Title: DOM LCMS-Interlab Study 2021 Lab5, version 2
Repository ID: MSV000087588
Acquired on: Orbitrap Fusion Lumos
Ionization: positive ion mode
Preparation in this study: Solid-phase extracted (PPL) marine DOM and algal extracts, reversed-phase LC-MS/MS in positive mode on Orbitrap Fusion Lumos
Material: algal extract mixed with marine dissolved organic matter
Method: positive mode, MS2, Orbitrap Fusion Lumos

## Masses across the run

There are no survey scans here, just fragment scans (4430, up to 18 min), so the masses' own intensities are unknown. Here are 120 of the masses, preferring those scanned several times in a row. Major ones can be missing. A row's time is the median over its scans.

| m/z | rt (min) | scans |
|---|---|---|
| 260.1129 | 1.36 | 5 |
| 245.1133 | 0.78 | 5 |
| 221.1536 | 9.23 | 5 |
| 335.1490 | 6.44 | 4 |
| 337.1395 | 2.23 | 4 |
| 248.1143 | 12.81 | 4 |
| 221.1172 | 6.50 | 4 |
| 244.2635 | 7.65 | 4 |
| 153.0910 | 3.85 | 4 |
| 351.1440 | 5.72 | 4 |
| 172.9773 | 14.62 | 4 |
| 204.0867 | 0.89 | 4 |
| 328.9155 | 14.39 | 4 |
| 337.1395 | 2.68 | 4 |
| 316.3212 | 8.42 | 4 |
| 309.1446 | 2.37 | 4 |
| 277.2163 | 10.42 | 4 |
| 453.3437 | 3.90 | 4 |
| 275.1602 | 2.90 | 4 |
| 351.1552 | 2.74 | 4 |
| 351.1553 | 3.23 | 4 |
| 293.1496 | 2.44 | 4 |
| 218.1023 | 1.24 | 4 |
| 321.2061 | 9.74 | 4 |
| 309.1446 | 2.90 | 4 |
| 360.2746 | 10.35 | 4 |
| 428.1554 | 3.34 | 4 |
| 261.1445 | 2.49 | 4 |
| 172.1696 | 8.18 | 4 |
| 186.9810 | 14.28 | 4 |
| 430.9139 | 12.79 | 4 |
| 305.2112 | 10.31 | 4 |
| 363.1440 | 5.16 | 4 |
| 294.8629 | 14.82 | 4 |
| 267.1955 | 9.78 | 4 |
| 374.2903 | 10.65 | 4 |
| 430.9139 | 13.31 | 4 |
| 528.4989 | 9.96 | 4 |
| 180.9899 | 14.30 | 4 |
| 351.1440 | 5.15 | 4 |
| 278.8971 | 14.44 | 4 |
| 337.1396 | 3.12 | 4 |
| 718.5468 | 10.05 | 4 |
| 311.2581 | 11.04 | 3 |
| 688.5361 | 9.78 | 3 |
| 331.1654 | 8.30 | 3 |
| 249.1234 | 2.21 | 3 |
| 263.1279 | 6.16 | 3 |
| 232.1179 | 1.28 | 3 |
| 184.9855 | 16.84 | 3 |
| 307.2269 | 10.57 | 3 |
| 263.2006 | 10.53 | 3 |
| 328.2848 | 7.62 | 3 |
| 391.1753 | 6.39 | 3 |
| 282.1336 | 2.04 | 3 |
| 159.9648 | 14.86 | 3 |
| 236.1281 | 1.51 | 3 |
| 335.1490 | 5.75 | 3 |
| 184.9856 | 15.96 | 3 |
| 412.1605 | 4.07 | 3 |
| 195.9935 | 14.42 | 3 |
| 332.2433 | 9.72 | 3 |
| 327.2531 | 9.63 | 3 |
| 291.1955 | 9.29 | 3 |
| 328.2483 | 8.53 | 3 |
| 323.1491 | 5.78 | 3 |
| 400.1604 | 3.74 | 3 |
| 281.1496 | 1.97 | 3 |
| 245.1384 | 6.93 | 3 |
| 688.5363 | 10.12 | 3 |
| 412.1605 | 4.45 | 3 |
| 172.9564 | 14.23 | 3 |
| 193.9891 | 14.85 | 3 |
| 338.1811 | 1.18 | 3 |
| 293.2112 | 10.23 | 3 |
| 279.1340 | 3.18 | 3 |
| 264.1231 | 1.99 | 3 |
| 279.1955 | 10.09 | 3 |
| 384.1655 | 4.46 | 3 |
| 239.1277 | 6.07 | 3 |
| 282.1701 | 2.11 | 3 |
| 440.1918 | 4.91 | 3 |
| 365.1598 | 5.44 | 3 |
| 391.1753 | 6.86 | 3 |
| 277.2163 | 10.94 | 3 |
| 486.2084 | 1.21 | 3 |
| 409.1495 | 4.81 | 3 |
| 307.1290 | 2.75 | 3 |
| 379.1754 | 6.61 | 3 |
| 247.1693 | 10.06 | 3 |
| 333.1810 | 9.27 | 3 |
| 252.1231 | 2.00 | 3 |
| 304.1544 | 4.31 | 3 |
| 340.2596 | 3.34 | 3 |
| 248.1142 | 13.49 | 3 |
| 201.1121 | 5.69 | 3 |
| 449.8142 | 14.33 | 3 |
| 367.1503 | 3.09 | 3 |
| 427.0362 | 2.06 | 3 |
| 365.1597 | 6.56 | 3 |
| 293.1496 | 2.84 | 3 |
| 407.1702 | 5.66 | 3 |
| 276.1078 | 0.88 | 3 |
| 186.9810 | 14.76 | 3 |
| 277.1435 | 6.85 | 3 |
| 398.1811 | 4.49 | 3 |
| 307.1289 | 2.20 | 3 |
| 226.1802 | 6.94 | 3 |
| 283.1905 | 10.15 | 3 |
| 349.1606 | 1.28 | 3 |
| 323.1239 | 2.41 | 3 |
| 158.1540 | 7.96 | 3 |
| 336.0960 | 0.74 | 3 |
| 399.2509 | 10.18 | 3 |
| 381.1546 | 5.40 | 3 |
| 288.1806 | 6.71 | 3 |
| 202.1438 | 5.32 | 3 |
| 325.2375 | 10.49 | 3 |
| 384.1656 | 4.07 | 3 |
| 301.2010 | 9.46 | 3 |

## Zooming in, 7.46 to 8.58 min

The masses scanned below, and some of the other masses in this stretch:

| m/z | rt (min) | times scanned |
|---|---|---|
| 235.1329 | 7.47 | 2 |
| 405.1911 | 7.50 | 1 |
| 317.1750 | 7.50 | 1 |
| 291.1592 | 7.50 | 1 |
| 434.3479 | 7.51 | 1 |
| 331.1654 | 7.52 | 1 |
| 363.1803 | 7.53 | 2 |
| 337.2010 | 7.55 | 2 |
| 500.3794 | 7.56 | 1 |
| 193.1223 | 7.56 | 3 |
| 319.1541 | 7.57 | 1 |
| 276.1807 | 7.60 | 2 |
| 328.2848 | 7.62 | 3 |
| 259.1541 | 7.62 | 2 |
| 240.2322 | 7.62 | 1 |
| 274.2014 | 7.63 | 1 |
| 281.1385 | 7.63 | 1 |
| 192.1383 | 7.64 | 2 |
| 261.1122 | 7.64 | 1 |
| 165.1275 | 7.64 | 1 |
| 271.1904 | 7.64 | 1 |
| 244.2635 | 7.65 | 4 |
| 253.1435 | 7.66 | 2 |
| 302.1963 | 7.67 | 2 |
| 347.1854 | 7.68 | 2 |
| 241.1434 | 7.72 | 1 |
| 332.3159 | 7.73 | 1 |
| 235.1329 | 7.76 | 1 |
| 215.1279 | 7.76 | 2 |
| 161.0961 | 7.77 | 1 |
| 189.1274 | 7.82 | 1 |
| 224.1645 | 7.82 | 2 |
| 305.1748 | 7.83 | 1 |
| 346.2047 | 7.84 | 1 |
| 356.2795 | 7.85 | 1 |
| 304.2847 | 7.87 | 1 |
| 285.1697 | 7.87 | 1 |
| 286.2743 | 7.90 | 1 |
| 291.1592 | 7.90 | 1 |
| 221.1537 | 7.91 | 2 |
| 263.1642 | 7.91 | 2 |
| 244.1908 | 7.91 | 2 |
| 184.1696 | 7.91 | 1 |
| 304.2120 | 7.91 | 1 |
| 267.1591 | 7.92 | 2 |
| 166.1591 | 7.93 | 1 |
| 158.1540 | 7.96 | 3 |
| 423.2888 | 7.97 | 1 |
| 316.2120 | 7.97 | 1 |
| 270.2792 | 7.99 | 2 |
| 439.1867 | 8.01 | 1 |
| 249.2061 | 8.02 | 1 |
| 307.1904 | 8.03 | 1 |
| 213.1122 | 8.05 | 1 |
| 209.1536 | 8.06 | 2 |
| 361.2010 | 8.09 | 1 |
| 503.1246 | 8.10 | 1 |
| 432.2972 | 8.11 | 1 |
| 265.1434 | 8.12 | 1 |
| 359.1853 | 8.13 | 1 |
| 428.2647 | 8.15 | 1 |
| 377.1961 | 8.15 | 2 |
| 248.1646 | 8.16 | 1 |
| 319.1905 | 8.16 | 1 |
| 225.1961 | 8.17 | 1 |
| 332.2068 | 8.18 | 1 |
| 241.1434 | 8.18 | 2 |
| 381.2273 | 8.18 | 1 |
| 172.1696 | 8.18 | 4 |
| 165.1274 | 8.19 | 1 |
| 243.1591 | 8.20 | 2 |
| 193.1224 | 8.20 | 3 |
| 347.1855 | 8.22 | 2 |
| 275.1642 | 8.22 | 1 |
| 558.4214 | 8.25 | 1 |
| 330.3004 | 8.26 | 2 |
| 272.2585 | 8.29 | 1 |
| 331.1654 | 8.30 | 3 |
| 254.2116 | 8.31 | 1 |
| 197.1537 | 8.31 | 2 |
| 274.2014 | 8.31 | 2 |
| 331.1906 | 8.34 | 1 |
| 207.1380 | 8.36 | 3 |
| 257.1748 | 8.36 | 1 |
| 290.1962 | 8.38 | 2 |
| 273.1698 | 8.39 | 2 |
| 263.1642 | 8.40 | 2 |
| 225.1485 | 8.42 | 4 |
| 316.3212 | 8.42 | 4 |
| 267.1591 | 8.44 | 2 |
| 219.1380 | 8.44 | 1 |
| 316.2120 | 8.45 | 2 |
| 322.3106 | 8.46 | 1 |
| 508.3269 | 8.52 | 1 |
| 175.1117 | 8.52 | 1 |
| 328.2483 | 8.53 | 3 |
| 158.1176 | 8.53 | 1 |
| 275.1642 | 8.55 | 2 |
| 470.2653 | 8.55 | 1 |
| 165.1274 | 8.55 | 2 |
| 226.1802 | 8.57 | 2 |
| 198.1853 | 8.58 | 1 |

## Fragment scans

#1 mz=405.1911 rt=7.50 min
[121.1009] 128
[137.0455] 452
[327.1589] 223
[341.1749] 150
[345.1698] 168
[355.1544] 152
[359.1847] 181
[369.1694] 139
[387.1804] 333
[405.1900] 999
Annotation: C22H29O7+; most likely C22H28O7 as [M+H]+. No structure assigned. Estimated probability 0.72. Class: Prenol lipids.
Peak formulas, by exact mass: m/z 121.1009 C9H13+; m/z 327.1589 C20H23O4+ (C2H6O3 lost); m/z 341.1749 C21H25O4+ (CH2O2 + H2O lost); m/z 345.1698 C20H25O5+ (C2H4O2 lost); m/z 359.1847 C21H27O5+ (CH2O2 lost); m/z 369.1694 C22H25O5+ (2 H2O lost); m/z 387.1804 C22H27O6+ (H2O lost); m/z 405.1900 C22H29O7+ precursor

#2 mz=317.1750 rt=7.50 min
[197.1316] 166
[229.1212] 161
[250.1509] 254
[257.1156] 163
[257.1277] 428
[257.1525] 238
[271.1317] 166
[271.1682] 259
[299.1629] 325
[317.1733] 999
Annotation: Ion formula C19H25O4+; adduct and structure open. Estimated probability 1.00.
Peak formulas, by exact mass: m/z 197.1316 C15H17+; m/z 229.1212 C15H17O2+ (C4H8O2 lost); m/z 257.1525 C17H21O2+ (C2H4O2 lost); m/z 271.1317 C17H19O3+ (C2H6O lost); m/z 271.1682 C18H23O2+ (CH2O2 lost); m/z 299.1629 C19H23O3+ (H2O lost); m/z 317.1733 C19H25O4+ precursor

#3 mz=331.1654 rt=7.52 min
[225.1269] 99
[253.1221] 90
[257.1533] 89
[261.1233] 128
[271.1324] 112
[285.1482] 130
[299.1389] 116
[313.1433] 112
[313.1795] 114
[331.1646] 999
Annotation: Reads as calcium adduct ion (CaC12H27N4O4+). Estimated probability 0.52.

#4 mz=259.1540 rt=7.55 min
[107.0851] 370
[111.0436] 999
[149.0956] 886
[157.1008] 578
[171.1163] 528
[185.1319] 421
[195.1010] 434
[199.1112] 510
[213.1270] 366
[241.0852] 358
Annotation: C13H23O5+; most likely C13H22O5 as [M+H]+. No structure assigned. A better scan would help confirm this. Estimated probability 0.91.
Peak formulas, by exact mass: m/z 107.0851 C8H11+; m/z 111.0436 C6H7O2+; m/z 149.0956 C10H13O+; m/z 157.1008 C12H13+; m/z 195.1010 C11H15O3+

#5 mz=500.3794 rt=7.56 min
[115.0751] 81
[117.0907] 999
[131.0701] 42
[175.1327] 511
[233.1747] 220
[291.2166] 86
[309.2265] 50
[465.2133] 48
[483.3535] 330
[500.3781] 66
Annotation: Likely PPG (8), CC(O)COC(C)COC(C)COC(C)COC(C)COC(C)COC(C)COC(C)CO (C24H50O9, [M+NH4]+). Estimated probability 0.74. Class: Organooxygen compounds.
Peak formulas, by exact mass: m/z 115.0751 C6H11O2+; m/z 117.0907 C6H13O2+; m/z 131.0701 C6H11O3+; m/z 175.1327 C9H19O3+; m/z 233.1747 C12H25O4+; m/z 309.2265 C15H33O6+; m/z 500.3781 C24H54NO9+ precursor
Ranked candidates for C24H50O9 [M+NH4]+: PPG (8), CC(O)COC(C)COC(C)COC(C)COC(C)COC(C)COC(C)COC(C)CO 74%; OCCCOCCCOCCCOCCCOCCCOCCCOCCCOCCCO 5%; CC(O)COC(C)COC(C)COC(C)COCC(C)OCC(C)OCC(C)OCC(C)O 4%; not listed 17%

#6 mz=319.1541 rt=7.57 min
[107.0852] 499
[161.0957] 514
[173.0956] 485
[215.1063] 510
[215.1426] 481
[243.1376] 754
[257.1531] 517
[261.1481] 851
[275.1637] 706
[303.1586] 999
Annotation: Ion formula C18H23O5+; adduct and structure open. Estimated probability 0.97.
Peak formulas, by exact mass: m/z 107.0852 C8H11+; m/z 161.0957 C11H13O+; m/z 173.0956 C12H13O+; m/z 215.1063 C14H15O2+; m/z 215.1426 C15H19O+; m/z 243.1376 C16H19O2+ (C2H4O3 lost); m/z 257.1531 C17H21O2+ (CH2O3 lost); m/z 261.1481 C16H21O3+ (C2H2O2 lost); m/z 275.1637 C17H23O3+ (CO2 lost)

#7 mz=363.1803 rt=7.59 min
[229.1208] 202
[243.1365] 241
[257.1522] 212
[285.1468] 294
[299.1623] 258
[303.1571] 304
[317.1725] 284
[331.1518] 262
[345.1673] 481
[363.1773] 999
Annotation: C20H27O6+; most likely C20H26O6 as [M+H]+. No structure assigned. Estimated probability 0.86.
Peak formulas, by exact mass: m/z 243.1365 C16H19O2+; m/z 257.1522 C17H21O2+; m/z 363.1773 C20H27O6+ precursor

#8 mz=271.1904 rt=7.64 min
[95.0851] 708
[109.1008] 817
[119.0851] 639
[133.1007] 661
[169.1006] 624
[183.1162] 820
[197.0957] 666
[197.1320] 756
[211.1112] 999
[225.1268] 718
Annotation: C15H27O4+; most likely C15H26O4 as [M+H]+. No structure assigned. A better scan would help confirm this. Estimated probability 0.78.
Peak formulas, by exact mass: m/z 95.0851 C7H11+; m/z 109.1008 C8H13+; m/z 119.0851 C9H11+; m/z 133.1007 C10H13+; m/z 169.1006 C13H13+; m/z 183.1162 C14H15+

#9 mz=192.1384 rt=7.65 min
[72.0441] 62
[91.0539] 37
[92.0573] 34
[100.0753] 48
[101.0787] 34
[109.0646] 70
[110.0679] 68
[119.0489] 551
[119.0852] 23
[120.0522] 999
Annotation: Ion formula C12H18NO+; adduct and structure open. Some main peaks are unassigned, so the spectrum may be mixed.

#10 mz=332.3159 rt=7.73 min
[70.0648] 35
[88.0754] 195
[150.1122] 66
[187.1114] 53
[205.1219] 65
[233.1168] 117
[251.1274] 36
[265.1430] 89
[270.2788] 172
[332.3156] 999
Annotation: Best ion formula, uncertain: C19H42NO3+.

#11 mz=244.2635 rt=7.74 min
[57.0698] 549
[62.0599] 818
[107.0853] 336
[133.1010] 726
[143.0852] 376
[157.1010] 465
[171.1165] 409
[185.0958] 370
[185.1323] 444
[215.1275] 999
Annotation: C15H34NO+; most likely C15H33NO as [M+H]+. No structure assigned. Some main peaks are unassigned, so the spectrum may be mixed.

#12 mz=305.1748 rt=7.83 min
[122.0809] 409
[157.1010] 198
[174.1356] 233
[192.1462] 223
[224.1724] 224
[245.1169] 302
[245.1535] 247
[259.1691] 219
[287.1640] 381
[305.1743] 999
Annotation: Ion formula C18H25O4+; adduct and structure open. Estimated probability 1.00.
Peak formulas, by exact mass: m/z 157.1010 C12H13+; m/z 245.1169 C15H17O3+ (C3H8O lost); m/z 245.1535 C16H21O2+ (C2H4O2 lost); m/z 259.1691 C17H23O2+ (CH2O2 lost); m/z 287.1640 C18H23O3+ (H2O lost); m/z 305.1743 C18H25O4+ precursor

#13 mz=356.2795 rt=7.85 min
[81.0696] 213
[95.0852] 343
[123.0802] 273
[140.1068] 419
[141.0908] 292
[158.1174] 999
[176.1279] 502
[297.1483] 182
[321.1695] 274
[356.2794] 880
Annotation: Ion formula C20H38NO4+; adduct and structure open. Estimated probability 1.00.
Peak formulas, by exact mass: m/z 81.0696 C6H9+; m/z 95.0852 C7H11+; m/z 123.0802 C8H11O+; m/z 140.1068 C8H14NO+; m/z 141.0908 C8H13O2+; m/z 158.1174 C8H16NO2+; m/z 176.1279 C8H18NO3+; m/z 356.2794 C20H38NO4+ precursor

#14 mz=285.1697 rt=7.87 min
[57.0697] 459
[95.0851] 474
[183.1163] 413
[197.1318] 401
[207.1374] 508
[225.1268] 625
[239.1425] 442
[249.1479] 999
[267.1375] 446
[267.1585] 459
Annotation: C15H25O5+; most likely C15H24O5 as [M+H]+. No structure assigned. Estimated probability 0.78.
Peak formulas, by exact mass: m/z 57.0697 C4H9+; m/z 95.0851 C7H11+; m/z 183.1163 C14H15+; m/z 207.1374 C13H19O2+ (C2H6O3 lost); m/z 249.1479 C15H21O3+ (2 H2O lost); m/z 267.1585 C15H23O4+ (H2O lost)
Ranked candidates for C15H24O5 [M+H]+: Dihydroartemisinin, CC1CCC2C(C)C(O)OC3OC4(C)CCC1C32OO4 14%; CC1CCC2C(C)C(O)OC3OCC4(C)CC1C32OO4 5%; not listed 81%

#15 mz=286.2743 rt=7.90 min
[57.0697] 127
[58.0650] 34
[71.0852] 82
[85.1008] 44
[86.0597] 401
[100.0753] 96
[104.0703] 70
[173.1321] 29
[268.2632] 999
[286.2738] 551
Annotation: C17H36NO2+; most likely C17H35NO2 as [M+H]+. No structure assigned. Estimated probability 0.88.
Peak formulas, by exact mass: m/z 57.0697 C4H9+; m/z 71.0852 C5H11+; m/z 85.1008 C6H13+; m/z 86.0597 C4H8NO+; m/z 100.0753 C5H10NO+; m/z 104.0703 C4H10NO2+; m/z 268.2632 C17H34NO+ (H2O lost); m/z 286.2738 C17H36NO2+ precursor

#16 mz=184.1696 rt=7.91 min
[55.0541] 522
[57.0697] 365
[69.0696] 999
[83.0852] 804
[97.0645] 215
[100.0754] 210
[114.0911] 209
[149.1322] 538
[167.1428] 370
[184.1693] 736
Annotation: Ion formula C11H22NO+; adduct and structure open. Estimated probability 0.99.
Peak formulas, by exact mass: m/z 55.0541 C4H7+; m/z 57.0697 C4H9+; m/z 69.0696 C5H9+; m/z 83.0852 C6H11+; m/z 97.0645 C6H9O+ (C5H13N lost); m/z 100.0754 C5H10NO+ (C6H12 lost); m/z 114.0911 C6H12NO+ (C5H10 lost); m/z 149.1322 C11H17+ (H2O + NH3 lost); m/z 167.1428 C11H19O+ (NH3 lost); m/z 184.1693 C11H22NO+ precursor

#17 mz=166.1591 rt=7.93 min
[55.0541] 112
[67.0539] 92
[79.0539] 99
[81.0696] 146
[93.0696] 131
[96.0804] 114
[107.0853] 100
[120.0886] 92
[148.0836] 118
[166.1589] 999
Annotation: Ion formula C11H20N+; adduct and structure open. Possibly formed in the source. Estimated probability 0.98.
Peak formulas, by exact mass: m/z 55.0541 C4H7+; m/z 67.0539 C5H7+ (C6H13N lost); m/z 79.0539 C6H7+ (C5H13N lost); m/z 81.0696 C6H9+ (C5H11N lost); m/z 93.0696 C7H9+ (C4H11N lost); m/z 96.0804 C6H10N+ (C5H10 lost); m/z 107.0853 C8H11+ (C3H9N lost); m/z 166.1589 C11H20N+ precursor

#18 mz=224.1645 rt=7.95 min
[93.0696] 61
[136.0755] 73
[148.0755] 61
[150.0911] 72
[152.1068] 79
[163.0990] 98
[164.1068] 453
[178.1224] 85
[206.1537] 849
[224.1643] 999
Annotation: C13H22NO2+; most likely C13H21NO2 as [M+H]+. No structure assigned. Estimated probability 0.84.
Peak formulas, by exact mass: m/z 93.0696 C7H9+; m/z 136.0755 C8H10NO+ (C5H12O lost); m/z 150.0911 C9H12NO+ (C4H10O lost); m/z 152.1068 C9H14NO+ (C4H8O lost); m/z 163.0990 C10H13NO+•; m/z 164.1068 C10H14NO+ (C3H8O lost); m/z 178.1224 C11H16NO+ (C2H6O lost); m/z 206.1537 C13H20NO+ (H2O lost); m/z 224.1643 C13H22NO2+ precursor

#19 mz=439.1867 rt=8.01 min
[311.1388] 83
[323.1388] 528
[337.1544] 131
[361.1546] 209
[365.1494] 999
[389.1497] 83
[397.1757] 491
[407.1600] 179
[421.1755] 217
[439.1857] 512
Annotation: C24H27N2O6+; most likely C24H26N2O6 as [M+H]+. No structure assigned. Estimated probability 0.88.
Peak formulas, by exact mass: m/z 311.1388 C18H19N2O3+; m/z 323.1388 C19H19N2O3+; m/z 337.1544 C20H21N2O3+; m/z 361.1546 C22H21N2O3+ (C2H6O3 lost); m/z 365.1494 C21H21N2O4+ (C3H6O2 lost); m/z 389.1497 C23H21N2O4+; m/z 397.1757 C22H25N2O5+ (C2H2O lost); m/z 407.1600 C23H23N2O5+ (CH4O lost); m/z 421.1755 C24H25N2O5+ (H2O lost); m/z 439.1857 C24H27N2O6+ precursor

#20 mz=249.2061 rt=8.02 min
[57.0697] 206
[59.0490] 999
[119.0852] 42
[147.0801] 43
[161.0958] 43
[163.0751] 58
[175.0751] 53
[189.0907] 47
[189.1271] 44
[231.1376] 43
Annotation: C13H29O4+; most likely C13H28O4 as [M+H]+. No structure assigned. Estimated probability 0.96. Class: Organooxygen compounds.
Peak formulas, by exact mass: m/z 57.0697 C4H9+; m/z 59.0490 C3H7O+; m/z 119.0852 C9H11+

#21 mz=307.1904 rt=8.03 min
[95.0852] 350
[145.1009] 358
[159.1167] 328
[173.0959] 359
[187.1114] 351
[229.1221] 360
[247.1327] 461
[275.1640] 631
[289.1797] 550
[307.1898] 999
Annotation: Ion formula C18H27O4+; adduct and structure open. Estimated probability 0.99.
Peak formulas, by exact mass: m/z 95.0852 C7H11+; m/z 145.1009 C11H13+; m/z 159.1167 C12H15+; m/z 173.0959 C12H13O+; m/z 187.1114 C13H15O+; m/z 229.1221 C15H17O2+; m/z 247.1327 C15H19O3+ (C3H8O lost); m/z 275.1640 C17H23O3+ (CH4O lost); m/z 289.1797 C18H25O3+ (H2O lost); m/z 307.1898 C18H27O4+ precursor

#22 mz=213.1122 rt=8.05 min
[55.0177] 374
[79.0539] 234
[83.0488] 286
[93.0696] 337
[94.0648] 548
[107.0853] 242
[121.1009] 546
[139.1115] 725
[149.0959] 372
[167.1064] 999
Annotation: C11H17O4+; most likely C11H16O4 as [M+H]+. No structure assigned. Estimated probability 0.89.
Peak formulas, by exact mass: m/z 55.0177 C3H3O+; m/z 79.0539 C6H7+; m/z 83.0488 C5H7O+; m/z 93.0696 C7H9+; m/z 107.0853 C8H11+; m/z 121.1009 C9H13+ (C2H4O4 lost); m/z 139.1115 C9H15O+ (C2H2O3 lost); m/z 149.0959 C10H13O+ (CH2O2 + H2O lost); m/z 167.1064 C10H15O2+ (CH2O2 lost)

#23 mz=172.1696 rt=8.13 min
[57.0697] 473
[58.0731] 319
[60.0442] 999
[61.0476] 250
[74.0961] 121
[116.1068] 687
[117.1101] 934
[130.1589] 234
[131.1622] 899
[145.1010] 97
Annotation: C10H22NO+; most likely C10H21NO as [M+H]+. No structure assigned. Estimated probability 0.99.
Peak formulas, by exact mass: m/z 57.0697 C4H9+; m/z 60.0442 C2H6NO+; m/z 74.0961 C4H12N+ (C6H10O lost); m/z 116.1068 C6H14NO+ (C4H8 lost); m/z 130.1589 C8H20N+ (C2H2O lost)
Ranked candidates for C10H21NO [M+H]+: N,N-Dibutylacetamide, CCCCN(CCCC)C(C)=O 27%; not listed 73%

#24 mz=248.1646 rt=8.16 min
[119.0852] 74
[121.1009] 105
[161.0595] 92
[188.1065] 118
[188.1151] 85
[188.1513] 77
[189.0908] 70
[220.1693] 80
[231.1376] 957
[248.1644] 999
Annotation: C15H22NO2+; most likely C15H21NO2 as [M+H]+. No structure assigned. Estimated probability 0.82.
Peak formulas, by exact mass: m/z 119.0852 C9H11+; m/z 121.1009 C9H13+; m/z 161.0595 C10H9O2+ (C5H13N lost); m/z 188.1065 C12H14NO+ (C3H8O lost); m/z 189.0908 C12H13O2+ (C3H9N lost); m/z 220.1693 C14H22NO+ (CO lost); m/z 231.1376 C15H19O2+ (NH3 lost); m/z 248.1644 C15H22NO2+ precursor
Ranked candidates for C15H21NO2 [M+H]+: CC1(C)CCCC2(C)C3=C(CCC12)C(O)=NC3=O 15%; not listed 85%

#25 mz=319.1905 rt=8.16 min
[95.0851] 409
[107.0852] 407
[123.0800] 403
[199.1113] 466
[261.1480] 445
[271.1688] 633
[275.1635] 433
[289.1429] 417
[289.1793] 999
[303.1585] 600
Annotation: C19H27O4+; most likely C19H26O4 as [M+H]+. No structure assigned. Estimated probability 0.83.
Peak formulas, by exact mass: m/z 95.0851 C7H11+; m/z 107.0852 C8H11+; m/z 123.0800 C8H11O+; m/z 199.1113 C14H15O+; m/z 261.1480 C16H21O3+ (C3H6O lost); m/z 271.1688 C18H23O2+ (CH4O2 lost); m/z 275.1635 C17H23O3+ (C2H4O lost); m/z 289.1429 C17H21O4+ (C2H6 lost); m/z 289.1793 C18H25O3+ (CH2O lost); m/z 303.1585 C18H23O4+ (CH4 lost)

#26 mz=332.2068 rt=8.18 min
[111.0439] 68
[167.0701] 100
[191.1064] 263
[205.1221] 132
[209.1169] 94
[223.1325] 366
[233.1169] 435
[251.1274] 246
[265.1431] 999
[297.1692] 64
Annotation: C16H30NO6+; most likely C16H26O6 as [M+NH4]+. No structure assigned. Estimated probability 1.00.
Peak formulas, by exact mass: m/z 111.0439 C6H7O2+; m/z 167.0701 C9H11O3+; m/z 205.1221 C13H17O2+; m/z 223.1325 C13H19O3+; m/z 233.1169 C14H17O3+; m/z 251.1274 C14H19O4+; m/z 265.1431 C15H21O4+; m/z 297.1692 C16H25O5+ (H2O + NH3 lost)

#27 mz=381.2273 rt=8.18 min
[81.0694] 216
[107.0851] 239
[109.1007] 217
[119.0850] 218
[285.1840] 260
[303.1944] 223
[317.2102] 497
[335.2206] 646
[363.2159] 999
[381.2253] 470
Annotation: C21H33O6+; most likely C21H32O6 as [M+H]+. No structure assigned. Estimated probability 0.81.
Peak formulas, by exact mass: m/z 81.0694 C6H9+; m/z 107.0851 C8H11+; m/z 109.1007 C8H13+; m/z 119.0850 C9H11+; m/z 285.1840 C19H25O2+; m/z 303.1944 C19H27O3+ (C2H6O3 lost); m/z 317.2102 C20H29O3+ (CH2O2 + H2O lost); m/z 335.2206 C20H31O4+ (CH2O2 lost); m/z 363.2159 C21H31O5+ (H2O lost); m/z 381.2253 C21H33O6+ precursor

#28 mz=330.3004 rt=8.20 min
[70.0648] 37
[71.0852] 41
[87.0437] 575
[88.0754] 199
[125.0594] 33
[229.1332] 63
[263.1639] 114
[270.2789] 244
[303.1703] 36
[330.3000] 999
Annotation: C19H40NO3+; most likely C19H39NO3 as [M+H]+. No structure assigned. Estimated probability 0.74.
Peak formulas, by exact mass: m/z 70.0648 C4H8N+; m/z 71.0852 C5H11+; m/z 87.0437 C4H7O2+; m/z 88.0754 C4H10NO+; m/z 125.0594 C7H9O2+; m/z 270.2789 C17H36NO+ (C2H4O2 lost); m/z 330.3000 C19H40NO3+ precursor

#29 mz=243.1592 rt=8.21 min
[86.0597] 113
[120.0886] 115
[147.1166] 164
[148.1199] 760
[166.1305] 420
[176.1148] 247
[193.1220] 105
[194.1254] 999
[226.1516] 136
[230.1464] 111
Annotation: Best ion formula, uncertain: C13H23O4+. Another ion of the same compound would help confirm this. Some main peaks are unassigned, so the spectrum may be mixed.

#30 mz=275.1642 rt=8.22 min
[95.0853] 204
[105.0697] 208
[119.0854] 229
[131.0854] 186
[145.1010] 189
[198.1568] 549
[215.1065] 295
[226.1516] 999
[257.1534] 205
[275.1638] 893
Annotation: Ion formula C17H23O3+; adduct and structure open. Estimated probability 1.00.
Peak formulas, by exact mass: m/z 95.0853 C7H11+; m/z 105.0697 C8H9+; m/z 119.0854 C9H11+; m/z 131.0854 C10H11+; m/z 145.1010 C11H13+; m/z 215.1065 C14H15O2+ (C3H8O lost); m/z 257.1534 C17H21O2+ (H2O lost); m/z 275.1638 C17H23O3+ precursor

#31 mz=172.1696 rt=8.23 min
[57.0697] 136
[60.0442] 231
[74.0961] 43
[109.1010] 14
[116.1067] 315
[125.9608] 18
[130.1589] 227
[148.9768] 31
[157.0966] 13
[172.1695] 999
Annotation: Likely N,N-Dibutylacetamide, CCCCN(CCCC)C(C)=O (C10H21NO, [M+H]+). Estimated probability 0.70.
Peak formulas, by exact mass: m/z 57.0697 C4H9+ (piece *CCCC); m/z 60.0442 C2H6NO+; m/z 74.0961 C4H12N+ (C6H10O lost); m/z 109.1010 C8H13+; m/z 116.1067 C6H14NO+ (piece *N(CCCC)C(C)=O); m/z 130.1589 C8H20N+ (C2H2O lost); m/z 172.1695 C10H22NO+ precursor
Ranked candidates for C10H21NO [M+H]+: N,N-Dibutylacetamide, CCCCN(CCCC)C(C)=O 70%; not listed 30%

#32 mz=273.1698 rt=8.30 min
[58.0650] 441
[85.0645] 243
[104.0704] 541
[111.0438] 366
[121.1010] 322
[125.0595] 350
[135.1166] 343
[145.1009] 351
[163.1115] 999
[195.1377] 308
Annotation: C14H25O5+; most likely C14H24O5 as [M+H]+. No structure assigned. Estimated probability 0.89.
Peak formulas, by exact mass: m/z 85.0645 C5H9O+; m/z 111.0438 C6H7O2+; m/z 121.1010 C9H13+; m/z 125.0595 C7H9O2+; m/z 135.1166 C10H15+; m/z 145.1009 C11H13+; m/z 163.1115 C11H15O+; m/z 195.1377 C12H19O2+ (C2H6O3 lost)

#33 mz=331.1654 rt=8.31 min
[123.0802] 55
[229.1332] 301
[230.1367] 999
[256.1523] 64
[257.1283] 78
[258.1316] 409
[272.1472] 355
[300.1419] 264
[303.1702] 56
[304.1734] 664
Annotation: Ion formula C18H23N2O4+; adduct and structure open. A better scan would help confirm this. Some main peaks are unassigned, so the spectrum may be mixed.

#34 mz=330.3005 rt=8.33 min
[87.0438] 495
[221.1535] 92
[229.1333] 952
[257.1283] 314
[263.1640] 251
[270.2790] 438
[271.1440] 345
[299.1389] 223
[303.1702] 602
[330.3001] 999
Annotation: Best ion formula, uncertain: C19H40NO3+. A better scan would help confirm this. Some main peaks are unassigned, so the spectrum may be mixed.

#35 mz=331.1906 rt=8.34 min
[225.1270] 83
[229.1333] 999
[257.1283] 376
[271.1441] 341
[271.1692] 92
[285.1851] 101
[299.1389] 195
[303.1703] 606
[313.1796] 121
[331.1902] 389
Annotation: Best ion formula, uncertain: C20H27O4+. Some main peaks are unassigned, so the spectrum may be mixed.

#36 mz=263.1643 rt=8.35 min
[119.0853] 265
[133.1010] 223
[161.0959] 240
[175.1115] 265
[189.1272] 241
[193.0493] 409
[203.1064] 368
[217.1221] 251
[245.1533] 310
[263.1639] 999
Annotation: Ion formula C16H23O3+; adduct and structure open. Estimated probability 1.00.
Peak formulas, by exact mass: m/z 119.0853 C9H11+; m/z 133.1010 C10H13+; m/z 161.0959 C11H13O+; m/z 175.1115 C12H15O+ (C4H8O2 lost); m/z 189.1272 C13H17O+ (C3H6O2 lost); m/z 203.1064 C13H15O2+ (C3H8O lost); m/z 217.1221 C14H17O2+ (C2H6O lost); m/z 245.1533 C16H21O2+ (H2O lost); m/z 263.1639 C16H23O3+ precursor

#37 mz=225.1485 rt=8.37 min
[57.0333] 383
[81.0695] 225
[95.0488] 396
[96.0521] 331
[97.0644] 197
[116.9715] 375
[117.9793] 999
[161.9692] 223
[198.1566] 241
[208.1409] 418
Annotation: C13H21O3+; most likely C13H20O3 as [M+H]+. No structure assigned. Some main peaks are unassigned, so the spectrum may be mixed.

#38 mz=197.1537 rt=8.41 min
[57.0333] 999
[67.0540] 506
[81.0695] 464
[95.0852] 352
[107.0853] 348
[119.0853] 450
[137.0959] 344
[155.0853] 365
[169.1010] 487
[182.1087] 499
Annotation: Ion formula C12H21O2+; adduct and structure open. Estimated probability 1.00.
Peak formulas, by exact mass: m/z 57.0333 C3H5O+; m/z 67.0540 C5H7+; m/z 81.0695 C6H9+; m/z 95.0852 C7H11+; m/z 107.0853 C8H11+ (C4H10O2 lost); m/z 119.0853 C9H11+; m/z 137.0959 C9H13O+ (C3H8O lost)

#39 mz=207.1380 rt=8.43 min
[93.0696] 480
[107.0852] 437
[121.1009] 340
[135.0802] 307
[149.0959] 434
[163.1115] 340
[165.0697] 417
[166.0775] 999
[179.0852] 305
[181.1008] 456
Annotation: Ion formula C13H19O2+; adduct and structure open. Estimated probability 0.99.
Peak formulas, by exact mass: m/z 93.0696 C7H9+; m/z 107.0852 C8H11+; m/z 121.1009 C9H13+ (C4H6O2 lost); m/z 135.0802 C9H11O+ (C4H8O lost); m/z 149.0959 C10H13O+ (C3H6O lost); m/z 163.1115 C11H15O+ (C2H4O lost)

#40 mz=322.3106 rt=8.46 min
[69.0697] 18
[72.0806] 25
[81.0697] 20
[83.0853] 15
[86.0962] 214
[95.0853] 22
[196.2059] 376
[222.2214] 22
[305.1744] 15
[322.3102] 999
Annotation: Best ion formula, uncertain: C21H40NO+. Estimated probability 0.82.
Peak formulas, by exact mass: m/z 69.0697 C5H9+; m/z 72.0806 C4H10N+; m/z 81.0697 C6H9+; m/z 86.0962 C5H12N+; m/z 95.0853 C7H11+; m/z 196.2059 C13H26N+; m/z 222.2214 C15H28N+; m/z 322.3102 C21H40NO+ precursor

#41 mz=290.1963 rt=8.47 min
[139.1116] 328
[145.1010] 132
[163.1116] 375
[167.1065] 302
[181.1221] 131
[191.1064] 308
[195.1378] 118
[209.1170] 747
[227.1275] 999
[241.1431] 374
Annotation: Comes out with scan 32, and the two masses fit one molecule, C14H24O5, as [M+H]+ there and [M+NH4]+ here. The ion is then C14H28NO5+.
Peak formulas, by exact mass: m/z 139.1116 C9H15O+; m/z 145.1010 C11H13+; m/z 163.1116 C11H15O+; m/z 181.1221 C11H17O2+; m/z 191.1064 C12H15O2+; m/z 195.1378 C12H19O2+; m/z 209.1170 C12H17O3+; m/z 227.1275 C12H19O4+; m/z 241.1431 C13H21O4+

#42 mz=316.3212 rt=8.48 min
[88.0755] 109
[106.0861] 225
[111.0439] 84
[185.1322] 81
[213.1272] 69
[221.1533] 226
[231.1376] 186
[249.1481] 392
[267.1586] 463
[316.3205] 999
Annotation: Ion formula C19H42NO2+; adduct and structure open.

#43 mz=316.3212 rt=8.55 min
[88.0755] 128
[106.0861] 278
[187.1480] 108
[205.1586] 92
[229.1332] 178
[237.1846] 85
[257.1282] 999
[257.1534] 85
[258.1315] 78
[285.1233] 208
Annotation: Best ion formula, uncertain: C19H42NO2+. A better scan would help confirm this. Some main peaks are unassigned, so the spectrum may be mixed.

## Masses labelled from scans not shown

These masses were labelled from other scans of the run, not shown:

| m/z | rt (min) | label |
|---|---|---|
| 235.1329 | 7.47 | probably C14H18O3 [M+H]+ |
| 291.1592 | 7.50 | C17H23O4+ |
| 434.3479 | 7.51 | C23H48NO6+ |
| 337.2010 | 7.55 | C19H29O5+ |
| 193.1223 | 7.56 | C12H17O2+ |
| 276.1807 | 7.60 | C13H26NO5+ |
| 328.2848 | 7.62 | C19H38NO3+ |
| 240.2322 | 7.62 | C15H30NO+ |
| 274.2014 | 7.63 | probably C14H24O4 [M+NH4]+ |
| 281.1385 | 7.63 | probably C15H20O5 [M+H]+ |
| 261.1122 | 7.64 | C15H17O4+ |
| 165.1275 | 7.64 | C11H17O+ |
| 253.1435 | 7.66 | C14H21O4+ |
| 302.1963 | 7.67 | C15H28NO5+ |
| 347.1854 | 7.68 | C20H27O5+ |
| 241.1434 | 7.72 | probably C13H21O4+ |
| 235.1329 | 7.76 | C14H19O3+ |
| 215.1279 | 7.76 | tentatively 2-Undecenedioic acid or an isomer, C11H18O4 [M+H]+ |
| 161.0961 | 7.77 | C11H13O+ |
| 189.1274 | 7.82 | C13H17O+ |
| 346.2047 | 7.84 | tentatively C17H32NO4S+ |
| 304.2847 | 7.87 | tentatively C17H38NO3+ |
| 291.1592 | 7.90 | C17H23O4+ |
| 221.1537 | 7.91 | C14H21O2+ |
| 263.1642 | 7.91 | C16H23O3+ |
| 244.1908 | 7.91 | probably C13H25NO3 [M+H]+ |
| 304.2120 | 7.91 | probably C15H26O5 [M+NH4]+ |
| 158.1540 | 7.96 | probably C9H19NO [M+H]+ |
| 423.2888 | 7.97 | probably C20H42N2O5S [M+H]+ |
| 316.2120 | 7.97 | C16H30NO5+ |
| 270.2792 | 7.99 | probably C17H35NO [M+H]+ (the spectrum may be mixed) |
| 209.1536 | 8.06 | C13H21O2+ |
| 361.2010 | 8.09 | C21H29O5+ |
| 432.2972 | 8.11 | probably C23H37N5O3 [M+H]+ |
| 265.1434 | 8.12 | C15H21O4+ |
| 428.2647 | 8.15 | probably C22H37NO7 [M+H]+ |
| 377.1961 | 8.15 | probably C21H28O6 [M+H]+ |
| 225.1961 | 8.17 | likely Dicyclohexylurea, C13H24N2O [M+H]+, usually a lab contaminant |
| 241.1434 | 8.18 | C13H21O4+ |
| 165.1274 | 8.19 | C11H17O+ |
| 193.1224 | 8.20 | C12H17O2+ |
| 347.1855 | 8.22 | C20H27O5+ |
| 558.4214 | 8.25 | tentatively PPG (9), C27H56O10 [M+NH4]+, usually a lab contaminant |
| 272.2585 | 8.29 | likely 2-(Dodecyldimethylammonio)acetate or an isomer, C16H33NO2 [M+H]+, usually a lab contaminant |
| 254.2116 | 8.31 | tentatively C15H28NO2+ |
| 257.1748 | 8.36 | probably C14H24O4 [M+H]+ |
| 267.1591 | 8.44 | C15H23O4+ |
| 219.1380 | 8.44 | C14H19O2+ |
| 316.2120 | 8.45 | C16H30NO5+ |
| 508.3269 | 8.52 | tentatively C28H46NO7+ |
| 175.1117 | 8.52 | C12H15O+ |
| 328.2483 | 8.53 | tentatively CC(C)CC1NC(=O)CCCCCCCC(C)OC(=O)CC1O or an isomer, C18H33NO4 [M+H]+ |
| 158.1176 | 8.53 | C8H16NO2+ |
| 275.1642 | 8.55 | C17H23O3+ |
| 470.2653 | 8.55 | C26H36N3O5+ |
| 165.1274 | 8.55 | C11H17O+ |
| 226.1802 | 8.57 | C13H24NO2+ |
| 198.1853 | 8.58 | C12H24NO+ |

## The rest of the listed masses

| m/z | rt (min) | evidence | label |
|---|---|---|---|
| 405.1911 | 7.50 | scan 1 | probably C22H28O7 [M+H]+ |
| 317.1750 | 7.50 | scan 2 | C19H25O4+ |
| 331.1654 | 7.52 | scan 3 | probably a calcium adduct ion |
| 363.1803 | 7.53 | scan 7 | probably C20H26O6 [M+H]+ |
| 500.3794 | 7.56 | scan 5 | likely PPG (8), C24H50O9 [M+NH4]+, usually a lab contaminant |
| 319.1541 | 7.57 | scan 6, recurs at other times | C18H23O5+ (perhaps background, or a peak's tail) |
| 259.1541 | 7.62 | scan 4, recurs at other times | probably C13H22O5 [M+H]+ (perhaps background, or a peak's tail) |
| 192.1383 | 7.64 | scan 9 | probably C12H18NO+ (the spectrum may be mixed) |
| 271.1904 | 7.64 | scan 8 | probably C15H26O4 [M+H]+ |
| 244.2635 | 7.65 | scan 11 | probably C15H33NO [M+H]+ (the spectrum may be mixed) |
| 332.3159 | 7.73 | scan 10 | tentatively C19H42NO3+ |
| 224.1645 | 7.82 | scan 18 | probably C13H21NO2 [M+H]+ |
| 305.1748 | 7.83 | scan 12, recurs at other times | C18H25O4+ (perhaps background, or a peak's tail) |
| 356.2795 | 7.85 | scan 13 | C20H38NO4+ |
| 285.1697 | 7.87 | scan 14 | probably C15H24O5 [M+H]+ |
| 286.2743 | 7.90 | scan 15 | probably C17H35NO2 [M+H]+ |
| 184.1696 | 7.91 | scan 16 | C11H22NO+ |
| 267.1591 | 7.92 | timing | probably [M+H-H2O]+ of the molecule that gives 285.1697 (C15H24O5) |
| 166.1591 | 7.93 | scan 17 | C11H20N+ |
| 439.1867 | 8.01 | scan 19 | probably C24H26N2O6 [M+H]+ |
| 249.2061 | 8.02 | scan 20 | probably C13H28O4 [M+H]+ |
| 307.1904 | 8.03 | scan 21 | C18H27O4+ |
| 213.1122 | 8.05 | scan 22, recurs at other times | probably C11H16O4 [M+H]+ (perhaps background, or a peak's tail) |
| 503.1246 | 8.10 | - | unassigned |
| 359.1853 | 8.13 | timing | probably [M+H-H2O]+ of the molecule that gives 377.1961 (C21H28O6) |
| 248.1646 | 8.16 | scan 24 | probably C15H21NO2 [M+H]+ |
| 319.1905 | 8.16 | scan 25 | probably C19H26O4 [M+H]+ |
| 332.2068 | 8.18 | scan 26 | probably C16H26O6 [M+NH4]+ |
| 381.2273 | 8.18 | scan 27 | probably C21H32O6 [M+H]+ |
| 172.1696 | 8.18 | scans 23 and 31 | likely N,N-Dibutylacetamide, C10H21NO [M+H]+, usually a lab contaminant |
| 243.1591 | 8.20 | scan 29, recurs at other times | tentatively C13H23O4+ (the spectrum may be mixed) (perhaps background, or a peak's tail) |
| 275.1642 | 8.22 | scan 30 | C17H23O3+ |
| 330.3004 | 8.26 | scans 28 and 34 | probably C19H39NO3 [M+H]+ |
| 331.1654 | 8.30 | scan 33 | probably C18H23N2O4+ (the spectrum may be mixed) |
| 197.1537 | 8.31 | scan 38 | C12H21O2+ |
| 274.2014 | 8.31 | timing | probably [M+NH4]+ of the molecule that gives 257.1748 (C14H24O4) |
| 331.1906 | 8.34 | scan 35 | tentatively C20H27O4+ (the spectrum may be mixed) |
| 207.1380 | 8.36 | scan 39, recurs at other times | C13H19O2+ (perhaps background, or a peak's tail) |
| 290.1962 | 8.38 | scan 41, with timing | probably [M+NH4]+ of the molecule that gives 273.1698 (C14H24O5) |
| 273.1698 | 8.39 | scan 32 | probably C14H24O5 [M+H]+ |
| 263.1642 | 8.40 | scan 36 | C16H23O3+ |
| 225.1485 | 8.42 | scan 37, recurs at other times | probably C13H20O3 [M+H]+ (the spectrum may be mixed) (perhaps background, or a peak's tail) |
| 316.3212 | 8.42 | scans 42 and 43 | probably C19H42NO2+ |
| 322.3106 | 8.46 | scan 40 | tentatively C21H40NO+ |

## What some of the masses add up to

- At 7.87 min, 2 masses probably come from one molecule, C15H24O5: 285.1697 [M+H]+ and 267.1591 [M+H-H2O]+.
- At 8.15 min, 2 masses probably come from one molecule, C21H28O6: 377.1961 [M+H]+ and 359.1853 [M+H-H2O]+.
- At 8.36 min, 2 masses probably come from one molecule, C14H24O4: 257.1748 [M+H]+ and 274.2014 [M+NH4]+.
- At 8.39 min, 2 masses probably come from one molecule, C14H24O5: 273.1698 [M+H]+ and 290.1962 [M+NH4]+.